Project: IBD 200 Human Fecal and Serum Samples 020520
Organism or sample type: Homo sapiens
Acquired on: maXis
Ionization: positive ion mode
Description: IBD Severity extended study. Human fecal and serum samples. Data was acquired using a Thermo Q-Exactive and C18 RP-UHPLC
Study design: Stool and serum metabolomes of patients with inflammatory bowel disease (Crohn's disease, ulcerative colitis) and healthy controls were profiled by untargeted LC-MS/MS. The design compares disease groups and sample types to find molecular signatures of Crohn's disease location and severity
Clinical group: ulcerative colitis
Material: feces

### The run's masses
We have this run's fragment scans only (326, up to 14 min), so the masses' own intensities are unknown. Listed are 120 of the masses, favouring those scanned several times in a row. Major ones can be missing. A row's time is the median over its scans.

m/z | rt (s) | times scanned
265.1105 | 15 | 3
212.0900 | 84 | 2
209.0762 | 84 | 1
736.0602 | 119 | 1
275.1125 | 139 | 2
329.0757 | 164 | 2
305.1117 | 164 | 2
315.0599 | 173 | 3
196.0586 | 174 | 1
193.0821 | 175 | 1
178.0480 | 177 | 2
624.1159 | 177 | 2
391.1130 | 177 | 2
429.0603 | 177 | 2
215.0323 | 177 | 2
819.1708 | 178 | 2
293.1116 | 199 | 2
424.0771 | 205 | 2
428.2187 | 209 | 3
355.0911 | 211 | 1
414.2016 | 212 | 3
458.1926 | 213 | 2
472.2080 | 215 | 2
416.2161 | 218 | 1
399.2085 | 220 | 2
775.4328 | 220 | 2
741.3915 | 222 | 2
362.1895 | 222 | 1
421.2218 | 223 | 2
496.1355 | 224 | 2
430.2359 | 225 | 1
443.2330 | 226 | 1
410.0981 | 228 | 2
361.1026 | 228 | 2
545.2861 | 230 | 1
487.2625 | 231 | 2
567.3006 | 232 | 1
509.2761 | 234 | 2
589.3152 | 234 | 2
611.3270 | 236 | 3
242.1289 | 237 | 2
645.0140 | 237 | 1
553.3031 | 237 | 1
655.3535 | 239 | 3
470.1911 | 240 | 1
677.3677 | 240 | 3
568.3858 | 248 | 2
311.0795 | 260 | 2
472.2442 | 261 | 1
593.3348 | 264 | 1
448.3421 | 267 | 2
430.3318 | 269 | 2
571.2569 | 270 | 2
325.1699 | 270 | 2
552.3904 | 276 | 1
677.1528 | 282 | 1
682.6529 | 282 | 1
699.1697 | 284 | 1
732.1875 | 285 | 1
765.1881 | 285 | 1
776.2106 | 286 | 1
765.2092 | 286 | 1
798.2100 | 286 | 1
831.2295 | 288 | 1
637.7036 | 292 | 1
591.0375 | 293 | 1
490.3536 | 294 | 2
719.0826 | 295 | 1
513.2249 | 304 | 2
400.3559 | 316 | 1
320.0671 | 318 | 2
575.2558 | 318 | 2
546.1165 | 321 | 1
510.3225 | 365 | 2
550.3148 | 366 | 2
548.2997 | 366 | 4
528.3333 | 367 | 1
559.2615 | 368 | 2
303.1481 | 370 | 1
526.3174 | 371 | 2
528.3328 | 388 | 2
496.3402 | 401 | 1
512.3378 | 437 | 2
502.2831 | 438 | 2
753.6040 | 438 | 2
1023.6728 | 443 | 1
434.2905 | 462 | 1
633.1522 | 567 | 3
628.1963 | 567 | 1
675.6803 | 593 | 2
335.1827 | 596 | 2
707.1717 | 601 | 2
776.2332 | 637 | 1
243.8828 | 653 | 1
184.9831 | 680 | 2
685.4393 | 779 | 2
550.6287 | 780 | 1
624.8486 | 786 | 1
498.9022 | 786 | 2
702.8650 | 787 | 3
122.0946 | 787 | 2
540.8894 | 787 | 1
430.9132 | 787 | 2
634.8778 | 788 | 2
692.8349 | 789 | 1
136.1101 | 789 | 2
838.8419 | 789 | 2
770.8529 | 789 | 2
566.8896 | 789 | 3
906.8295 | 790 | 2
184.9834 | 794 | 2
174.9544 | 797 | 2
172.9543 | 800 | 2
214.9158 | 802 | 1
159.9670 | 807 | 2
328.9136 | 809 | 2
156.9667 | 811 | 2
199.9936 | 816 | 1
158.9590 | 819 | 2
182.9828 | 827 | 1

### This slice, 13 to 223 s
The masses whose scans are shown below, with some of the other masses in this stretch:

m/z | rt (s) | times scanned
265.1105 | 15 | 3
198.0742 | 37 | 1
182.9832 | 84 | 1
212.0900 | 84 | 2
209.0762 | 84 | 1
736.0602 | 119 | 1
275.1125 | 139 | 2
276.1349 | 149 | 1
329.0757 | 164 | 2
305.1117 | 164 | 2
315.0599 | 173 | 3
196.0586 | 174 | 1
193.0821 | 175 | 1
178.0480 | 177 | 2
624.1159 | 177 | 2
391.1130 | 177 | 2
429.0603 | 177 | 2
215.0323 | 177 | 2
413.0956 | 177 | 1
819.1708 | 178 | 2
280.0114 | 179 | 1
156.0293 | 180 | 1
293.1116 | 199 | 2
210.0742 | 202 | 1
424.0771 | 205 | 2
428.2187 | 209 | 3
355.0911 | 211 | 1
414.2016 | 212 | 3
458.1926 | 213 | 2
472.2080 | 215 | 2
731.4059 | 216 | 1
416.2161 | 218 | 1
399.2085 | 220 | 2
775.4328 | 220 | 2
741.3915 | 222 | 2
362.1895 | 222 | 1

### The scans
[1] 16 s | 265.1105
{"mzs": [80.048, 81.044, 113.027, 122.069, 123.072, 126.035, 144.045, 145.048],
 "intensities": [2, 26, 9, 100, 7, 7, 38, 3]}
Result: Thiamine, C12H17N4OS, [M]+, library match (level 2). SMILES Cc1ncc(C[n+]2csc(CCO)c2C)c(=N)[nH]1. Compound class: Diazines.
Annotated peaks: 80.048 = C5H6N+; 81.044 = C4H5N2+; 122.069 = C6H8N3+ from *Cc1cnc(C)[nH]c1=N

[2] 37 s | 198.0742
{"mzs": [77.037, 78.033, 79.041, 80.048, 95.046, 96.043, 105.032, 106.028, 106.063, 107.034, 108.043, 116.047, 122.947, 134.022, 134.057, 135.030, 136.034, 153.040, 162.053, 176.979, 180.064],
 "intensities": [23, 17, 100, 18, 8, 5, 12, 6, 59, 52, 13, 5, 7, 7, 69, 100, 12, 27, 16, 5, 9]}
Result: [M+H]+ of C9H11NO4; best candidate, uncertain: 2-hydroxy-5-(2-hydroxyethylamino)benzoic acid, O=C(O)c1cc(NCCO)ccc1O. Confidence 0.67. Class: Benzene and substituted derivatives.
Annotated peaks: 77.037 = C6H5+; 78.033 = C5H4N+; 80.048 = C5H6N+; 96.043 = C5H6NO+; 105.032 = C7H5O+ (loss of C2H7NO3); 106.028 = C6H4NO+ (loss of C3H8O3); 106.063 = C7H8N+ (loss of C2H4O4); 107.034 = C3H7O4+ (loss of C6H5N); 108.043 = C6H6NO+ (loss of C3H6O3); 134.022 = C7H4NO2+; 162.053 = C9H8NO2+ (loss of 2 H2O); 180.064 = C9H10NO3+ (loss of H2O)
Possible structures for C9H11NO4 [M+H]+ (probability): 2-hydroxy-5-(2-hydroxyethylamino)benzoic acid, O=C(O)c1cc(NCCO)ccc1O, p=0.67; something else, p=0.33

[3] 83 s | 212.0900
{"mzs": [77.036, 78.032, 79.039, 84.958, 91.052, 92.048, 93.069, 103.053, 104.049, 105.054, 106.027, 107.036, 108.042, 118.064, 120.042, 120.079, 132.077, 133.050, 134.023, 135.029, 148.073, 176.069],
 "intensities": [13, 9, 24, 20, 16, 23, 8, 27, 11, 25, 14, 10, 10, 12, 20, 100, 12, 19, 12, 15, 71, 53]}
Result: Likely formula C10H13NO4 ([M+H]+, ion C10H14NO4+). Confidence 0.98.
Annotated peaks: 77.036 = C6H5+; 78.032 = C5H4N+; 79.039 = C2H7O3+; 91.052 = C7H7+; 92.048 = C6H6N+; 93.069 = C7H9+; 103.053 = C8H7+; 104.049 = C7H6N+; 105.054 = C4H9O3+; 106.027 = C6H4NO+; 108.042 = C6H6NO+; 118.064 = C8H8N+ (loss of C2H6O4); 120.042 = C7H6NO+ (loss of C3H8O3); 120.079 = C8H10N+ (loss of C2H4O4); 133.050 = C5H9O4+ (loss of C5H5N); 134.023 = C7H4NO2+; 148.073 = C9H10NO+ (loss of CH2O2 + H2O); 176.069 = C10H10NO2+ (loss of 2 H2O)

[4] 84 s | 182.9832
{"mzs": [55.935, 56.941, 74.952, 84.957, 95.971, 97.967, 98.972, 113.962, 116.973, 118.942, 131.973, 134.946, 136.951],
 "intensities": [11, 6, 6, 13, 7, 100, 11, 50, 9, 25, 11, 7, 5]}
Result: Reads as inorganic or metal-containing ion. Confidence 0.80.

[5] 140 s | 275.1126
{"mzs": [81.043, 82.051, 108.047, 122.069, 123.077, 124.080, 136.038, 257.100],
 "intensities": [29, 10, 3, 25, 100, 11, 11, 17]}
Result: Likely formula C13H14N4O3 ([M+H]+, ion C13H15N4O3+).

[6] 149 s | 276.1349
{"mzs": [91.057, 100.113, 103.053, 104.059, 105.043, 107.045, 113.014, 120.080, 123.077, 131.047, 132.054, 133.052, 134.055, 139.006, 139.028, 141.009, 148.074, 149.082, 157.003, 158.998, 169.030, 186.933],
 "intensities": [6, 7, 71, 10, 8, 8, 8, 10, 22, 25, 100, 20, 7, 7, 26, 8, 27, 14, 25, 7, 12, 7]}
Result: Likely calcium adduct ion: CaC10H24N2O4+. Confidence 0.52.

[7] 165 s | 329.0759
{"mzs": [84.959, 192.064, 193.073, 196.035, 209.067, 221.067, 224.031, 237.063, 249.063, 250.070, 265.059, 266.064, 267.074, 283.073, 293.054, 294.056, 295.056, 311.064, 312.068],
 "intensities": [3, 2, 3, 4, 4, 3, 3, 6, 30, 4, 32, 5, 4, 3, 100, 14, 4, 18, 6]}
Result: Likely formula C16H12N2O6 ([M+H]+, ion C16H13N2O6+). Confidence 0.98.
Annotated peaks: 237.063 = C14H9N2O2+ (loss of C2H4O4); 249.063 = C15H9N2O2+ (loss of CH4O4); 265.059 = C15H9N2O3+ (loss of CH2O2 + H2O); 293.054 = C16H9N2O4+ (loss of 2 H2O); 311.064 = C16H11N2O5+ (loss of H2O)
Possible structures for C16H12N2O6 [M+H]+ (probability): Actinocin, Cc1c2oc3c(C)ccc(C(=O)O)c3nc-2c(C(=O)O)c(N)c1=O, p=0.11; something else, p=0.89

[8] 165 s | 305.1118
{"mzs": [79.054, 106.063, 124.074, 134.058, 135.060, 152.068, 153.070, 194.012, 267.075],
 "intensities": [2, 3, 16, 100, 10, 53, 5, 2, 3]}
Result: Likely formula C15H16N2O5 ([M+H]+, ion C15H17N2O5+). Confidence 0.96. Class: Pyridines and derivatives.
Annotated peaks: 124.074 = C7H10NO+; 134.058 = C8H8NO+; 152.068 = C8H10NO2+

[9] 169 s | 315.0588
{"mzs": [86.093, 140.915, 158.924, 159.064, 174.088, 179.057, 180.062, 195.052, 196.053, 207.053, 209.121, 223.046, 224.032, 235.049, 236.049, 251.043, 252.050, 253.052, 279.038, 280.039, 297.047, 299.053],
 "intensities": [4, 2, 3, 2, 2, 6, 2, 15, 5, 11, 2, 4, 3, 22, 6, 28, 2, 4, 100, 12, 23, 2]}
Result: Likely formula C15H10N2O6 ([M+H]+, ion C15H11N2O6+). Confidence 0.97.
Annotated peaks: 195.052 = C12H7N2O+; 207.053 = C13H7N2O+; 297.047 = C15H9N2O5+ (loss of H2O)

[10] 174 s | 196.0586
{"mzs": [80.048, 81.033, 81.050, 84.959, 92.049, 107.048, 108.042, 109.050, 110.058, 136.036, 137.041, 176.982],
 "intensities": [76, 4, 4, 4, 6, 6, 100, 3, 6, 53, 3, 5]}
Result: [M+H]+ of C9H9NO4, probably N-Acetyl Mesalazine, CC(=O)Nc1ccc(O)c(C(=O)O)c1. Confidence 0.83.
Annotated peaks: 80.048 = C5H6N+; 81.033 = C5H5O+; 92.049 = C6H6N+; 107.048 = C7H7O+ (loss of C2H3NO3); 108.042 = C6H6NO+ (loss of C3H4O3); 110.058 = C6H8NO+ (loss of C3H2O3); 136.036 = C7H6NO2+ (loss of C2H4O2)
Possible structures for C9H9NO4 [M+H]+ (probability): N-Acetyl Mesalazine, CC(=O)Nc1ccc(O)c(C(=O)O)c1, p=0.83; something else, p=0.17

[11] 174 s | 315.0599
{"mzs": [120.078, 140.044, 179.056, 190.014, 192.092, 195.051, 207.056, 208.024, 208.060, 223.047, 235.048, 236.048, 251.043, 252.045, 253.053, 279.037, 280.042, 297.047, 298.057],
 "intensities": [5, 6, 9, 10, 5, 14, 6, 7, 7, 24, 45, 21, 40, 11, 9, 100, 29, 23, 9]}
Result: Likely formula C15H10N2O6 ([M+H]+, ion C15H11N2O6+). Confidence 0.97.
Annotated peaks: 208.024 = C9H6NO5+; 223.047 = C13H7N2O2+ (loss of C2H4O4); 297.047 = C15H9N2O5+ (loss of H2O)

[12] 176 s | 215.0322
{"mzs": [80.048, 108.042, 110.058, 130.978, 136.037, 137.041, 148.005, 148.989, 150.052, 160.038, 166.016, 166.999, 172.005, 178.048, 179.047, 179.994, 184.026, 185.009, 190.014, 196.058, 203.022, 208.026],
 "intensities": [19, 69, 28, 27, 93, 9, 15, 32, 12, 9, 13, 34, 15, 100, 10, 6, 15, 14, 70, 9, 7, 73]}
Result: Likely calcium adduct ion: CaC6H11N2O4+. Confidence 0.74.

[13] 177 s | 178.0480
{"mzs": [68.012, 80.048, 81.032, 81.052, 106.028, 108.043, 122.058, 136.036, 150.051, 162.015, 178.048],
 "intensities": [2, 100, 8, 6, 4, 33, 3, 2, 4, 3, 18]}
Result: Composition C9H8NO3+; not identified further. Confidence 1.00.
Annotated peaks: 80.048 = C5H6N+ (loss of C4H2O3); 81.032 = C5H5O+ (loss of C4H3NO2); 108.043 = C6H6NO+ (loss of C3H2O2); 178.048 = C9H8NO3+ (precursor)

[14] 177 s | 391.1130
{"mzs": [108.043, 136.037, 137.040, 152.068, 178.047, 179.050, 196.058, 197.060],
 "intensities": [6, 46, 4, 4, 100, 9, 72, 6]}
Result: Composition C18H19N2O8+; not identified further. Confidence 1.00. Class: Benzene and substituted derivatives.
Annotated peaks: 108.043 = C6H6NO+; 136.037 = C7H6NO2+; 152.068 = C8H10NO2+; 178.047 = C9H8NO3+; 196.058 = C9H10NO4+

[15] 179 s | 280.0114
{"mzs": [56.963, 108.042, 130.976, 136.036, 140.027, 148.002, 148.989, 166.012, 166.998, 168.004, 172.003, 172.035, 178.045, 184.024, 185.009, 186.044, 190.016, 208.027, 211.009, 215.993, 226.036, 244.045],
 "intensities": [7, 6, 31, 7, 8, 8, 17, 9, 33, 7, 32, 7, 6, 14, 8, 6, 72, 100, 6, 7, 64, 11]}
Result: Reads as metal adduct ion. Confidence 0.79.

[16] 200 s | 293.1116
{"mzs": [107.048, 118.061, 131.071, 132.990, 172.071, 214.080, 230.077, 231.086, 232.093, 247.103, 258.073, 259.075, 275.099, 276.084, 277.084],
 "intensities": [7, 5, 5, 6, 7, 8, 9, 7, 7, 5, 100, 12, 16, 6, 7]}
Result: Composition C14H17N2O5+; not identified further. Confidence 1.00.
Annotated peaks: 107.048 = C7H7O+; 131.071 = C6H11O3+; 230.077 = C13H12NO3+ (loss of CH5NO2); 232.093 = C13H14NO3+ (loss of CH3NO2); 258.073 = C14H12NO4+ (loss of H2O + NH3); 275.099 = C14H15N2O4+ (loss of H2O); 276.084 = C14H14NO5+ (loss of NH3)

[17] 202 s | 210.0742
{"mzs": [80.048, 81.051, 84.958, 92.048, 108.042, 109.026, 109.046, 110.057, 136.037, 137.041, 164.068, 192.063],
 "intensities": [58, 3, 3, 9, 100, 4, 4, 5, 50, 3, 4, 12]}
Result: [M+H]+ of C10H11NO4; best candidate, uncertain: 2-hydroxy-5-(propanoylamino)benzoic acid, CCC(=O)Nc1ccc(O)c(C(=O)O)c1. Confidence 0.62. Class: Benzene and substituted derivatives.
Annotated peaks: 80.048 = C5H6N+; 92.048 = C6H6N+; 108.042 = C6H6NO+; 109.026 = C6H5O2+; 136.037 = C7H6NO2+ (loss of C3H6O2); 164.068 = C9H10NO2+ (loss of CH2O2); 192.063 = C10H10NO3+ (loss of H2O)
Possible structures for C10H11NO4 [M+H]+ (probability): 2-hydroxy-5-(propanoylamino)benzoic acid, CCC(=O)Nc1ccc(O)c(C(=O)O)c1, p=0.62; something else, p=0.38

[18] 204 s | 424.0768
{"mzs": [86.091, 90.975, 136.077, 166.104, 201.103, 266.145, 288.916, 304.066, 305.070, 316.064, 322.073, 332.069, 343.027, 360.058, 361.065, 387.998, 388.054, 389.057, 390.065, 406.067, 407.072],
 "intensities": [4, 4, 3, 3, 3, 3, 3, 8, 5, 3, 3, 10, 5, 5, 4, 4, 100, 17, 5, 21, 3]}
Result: Precursor loses H2O to 406.067, 2 H2O to 388.054.

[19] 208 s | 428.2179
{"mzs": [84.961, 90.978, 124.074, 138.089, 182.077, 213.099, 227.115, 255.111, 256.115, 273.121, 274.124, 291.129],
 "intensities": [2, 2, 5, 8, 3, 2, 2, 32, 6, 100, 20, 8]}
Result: Composition C23H30N3O5+; not identified further. Confidence 0.97.
Annotated peaks: 124.074 = C7H10NO+; 138.089 = C8H12NO+; 255.111 = C15H15N2O2+; 273.121 = C15H17N2O3+; 291.129 = C15H19N2O4+

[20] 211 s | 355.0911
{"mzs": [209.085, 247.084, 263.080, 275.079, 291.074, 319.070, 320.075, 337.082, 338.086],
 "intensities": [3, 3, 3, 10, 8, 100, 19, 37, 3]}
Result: Likely formula C18H14N2O6 ([M+H]+, ion C18H15N2O6+). Confidence 0.82.
Annotated peaks: 275.079 = C17H11N2O2+ (loss of CH4O4); 291.074 = C17H11N2O3+ (loss of CH2O2 + H2O); 319.070 = C18H11N2O4+ (loss of 2 H2O); 337.082 = C18H13N2O5+ (loss of H2O)
Possible structures for C18H14N2O6 [M+H]+ (probability): pyrazolofluostatin B, CC1(O)c2[nH]nc3c(O)c4c(c(c23)C(O)C1O)C(=O)c1cccc(O)c1-4, p=0.18; something else, p=0.82

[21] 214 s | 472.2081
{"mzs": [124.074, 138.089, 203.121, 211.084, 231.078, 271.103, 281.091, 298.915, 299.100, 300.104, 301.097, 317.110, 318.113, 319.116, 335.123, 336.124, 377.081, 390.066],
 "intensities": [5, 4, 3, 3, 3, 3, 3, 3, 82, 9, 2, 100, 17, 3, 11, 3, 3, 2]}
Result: Best ion formula, uncertain: C24H30N3O7+. Confidence 0.51.
Annotated peaks: 124.074 = C7H10NO+; 138.089 = C8H12NO+; 299.100 = C16H15N2O4+; 317.110 = C16H17N2O5+

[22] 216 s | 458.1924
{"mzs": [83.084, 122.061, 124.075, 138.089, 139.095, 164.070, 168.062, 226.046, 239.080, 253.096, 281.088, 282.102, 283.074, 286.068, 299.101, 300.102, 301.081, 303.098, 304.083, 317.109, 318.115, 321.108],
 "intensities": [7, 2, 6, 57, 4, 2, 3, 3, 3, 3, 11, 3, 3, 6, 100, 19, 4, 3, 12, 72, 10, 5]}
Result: Best ion formula, uncertain: C23H28N3O7+. Confidence 0.82.
Annotated peaks: 83.084 = C6H11+; 124.075 = C7H10NO+; 138.089 = C8H12NO+; 317.109 = C16H17N2O5+

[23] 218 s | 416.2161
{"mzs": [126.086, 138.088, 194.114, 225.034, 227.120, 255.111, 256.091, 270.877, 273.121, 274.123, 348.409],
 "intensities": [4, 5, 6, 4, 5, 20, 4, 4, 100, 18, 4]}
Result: Best ion formula, uncertain: C22H30N3O5+. Confidence 0.62.
Annotated peaks: 138.088 = C3H12N3O3+; 255.111 = C15H15N2O2+; 256.091 = C10H14N3O5+; 273.121 = C15H17N2O3+

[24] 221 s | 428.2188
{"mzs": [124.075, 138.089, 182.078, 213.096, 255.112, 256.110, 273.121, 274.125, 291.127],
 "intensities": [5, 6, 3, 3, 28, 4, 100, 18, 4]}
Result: Composition C23H30N3O5+; not identified further. Confidence 0.97.
Annotated peaks: 124.075 = C7H10NO+; 138.089 = C8H12NO+; 255.112 = C15H15N2O2+; 273.121 = C15H17N2O3+

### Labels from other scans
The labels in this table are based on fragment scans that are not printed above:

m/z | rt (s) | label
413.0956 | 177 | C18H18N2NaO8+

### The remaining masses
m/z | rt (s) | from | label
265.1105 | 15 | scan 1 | putatively Thiamine, C12H17N4OS [M]+
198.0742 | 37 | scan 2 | tentatively 2-hydroxy-5-(2-hydroxyethylamino)benzoic acid, C9H11NO4 [M+H]+
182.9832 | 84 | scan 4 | probably an inorganic or metal-containing ion
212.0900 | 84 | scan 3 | probably C10H13NO4 [M+H]+
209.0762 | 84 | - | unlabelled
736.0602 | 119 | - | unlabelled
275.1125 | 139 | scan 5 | probably C13H14N4O3 [M+H]+
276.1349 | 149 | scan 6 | probably a calcium adduct ion
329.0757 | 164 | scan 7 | probably C16H12N2O6 [M+H]+
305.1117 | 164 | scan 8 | probably C15H16N2O5 [M+H]+
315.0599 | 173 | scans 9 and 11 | probably C15H10N2O6 [M+H]+
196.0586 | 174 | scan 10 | likely N-Acetyl Mesalazine, C9H9NO4 [M+H]+
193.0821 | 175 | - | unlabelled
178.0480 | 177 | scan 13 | C9H8NO3+
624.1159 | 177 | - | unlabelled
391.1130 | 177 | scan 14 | C18H19N2O8+
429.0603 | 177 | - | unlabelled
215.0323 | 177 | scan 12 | probably a calcium adduct ion
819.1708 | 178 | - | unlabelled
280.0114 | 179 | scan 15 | probably a metal adduct ion
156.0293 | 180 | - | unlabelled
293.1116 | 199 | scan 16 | C14H17N2O5+
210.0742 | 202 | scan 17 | tentatively 2-hydroxy-5-(propanoylamino)benzoic acid, C10H11NO4 [M+H]+
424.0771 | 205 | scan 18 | unlabelled
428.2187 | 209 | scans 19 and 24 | C23H30N3O5+
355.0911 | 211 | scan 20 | probably C18H14N2O6 [M+H]+
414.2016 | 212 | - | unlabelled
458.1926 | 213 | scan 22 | tentatively C23H28N3O7+
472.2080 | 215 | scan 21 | tentatively C24H30N3O7+
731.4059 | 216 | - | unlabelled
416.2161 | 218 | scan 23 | tentatively C22H30N3O5+
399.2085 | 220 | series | likely a PEG-type polymer or detergent, in a series 44.026 Da apart in neutral mass
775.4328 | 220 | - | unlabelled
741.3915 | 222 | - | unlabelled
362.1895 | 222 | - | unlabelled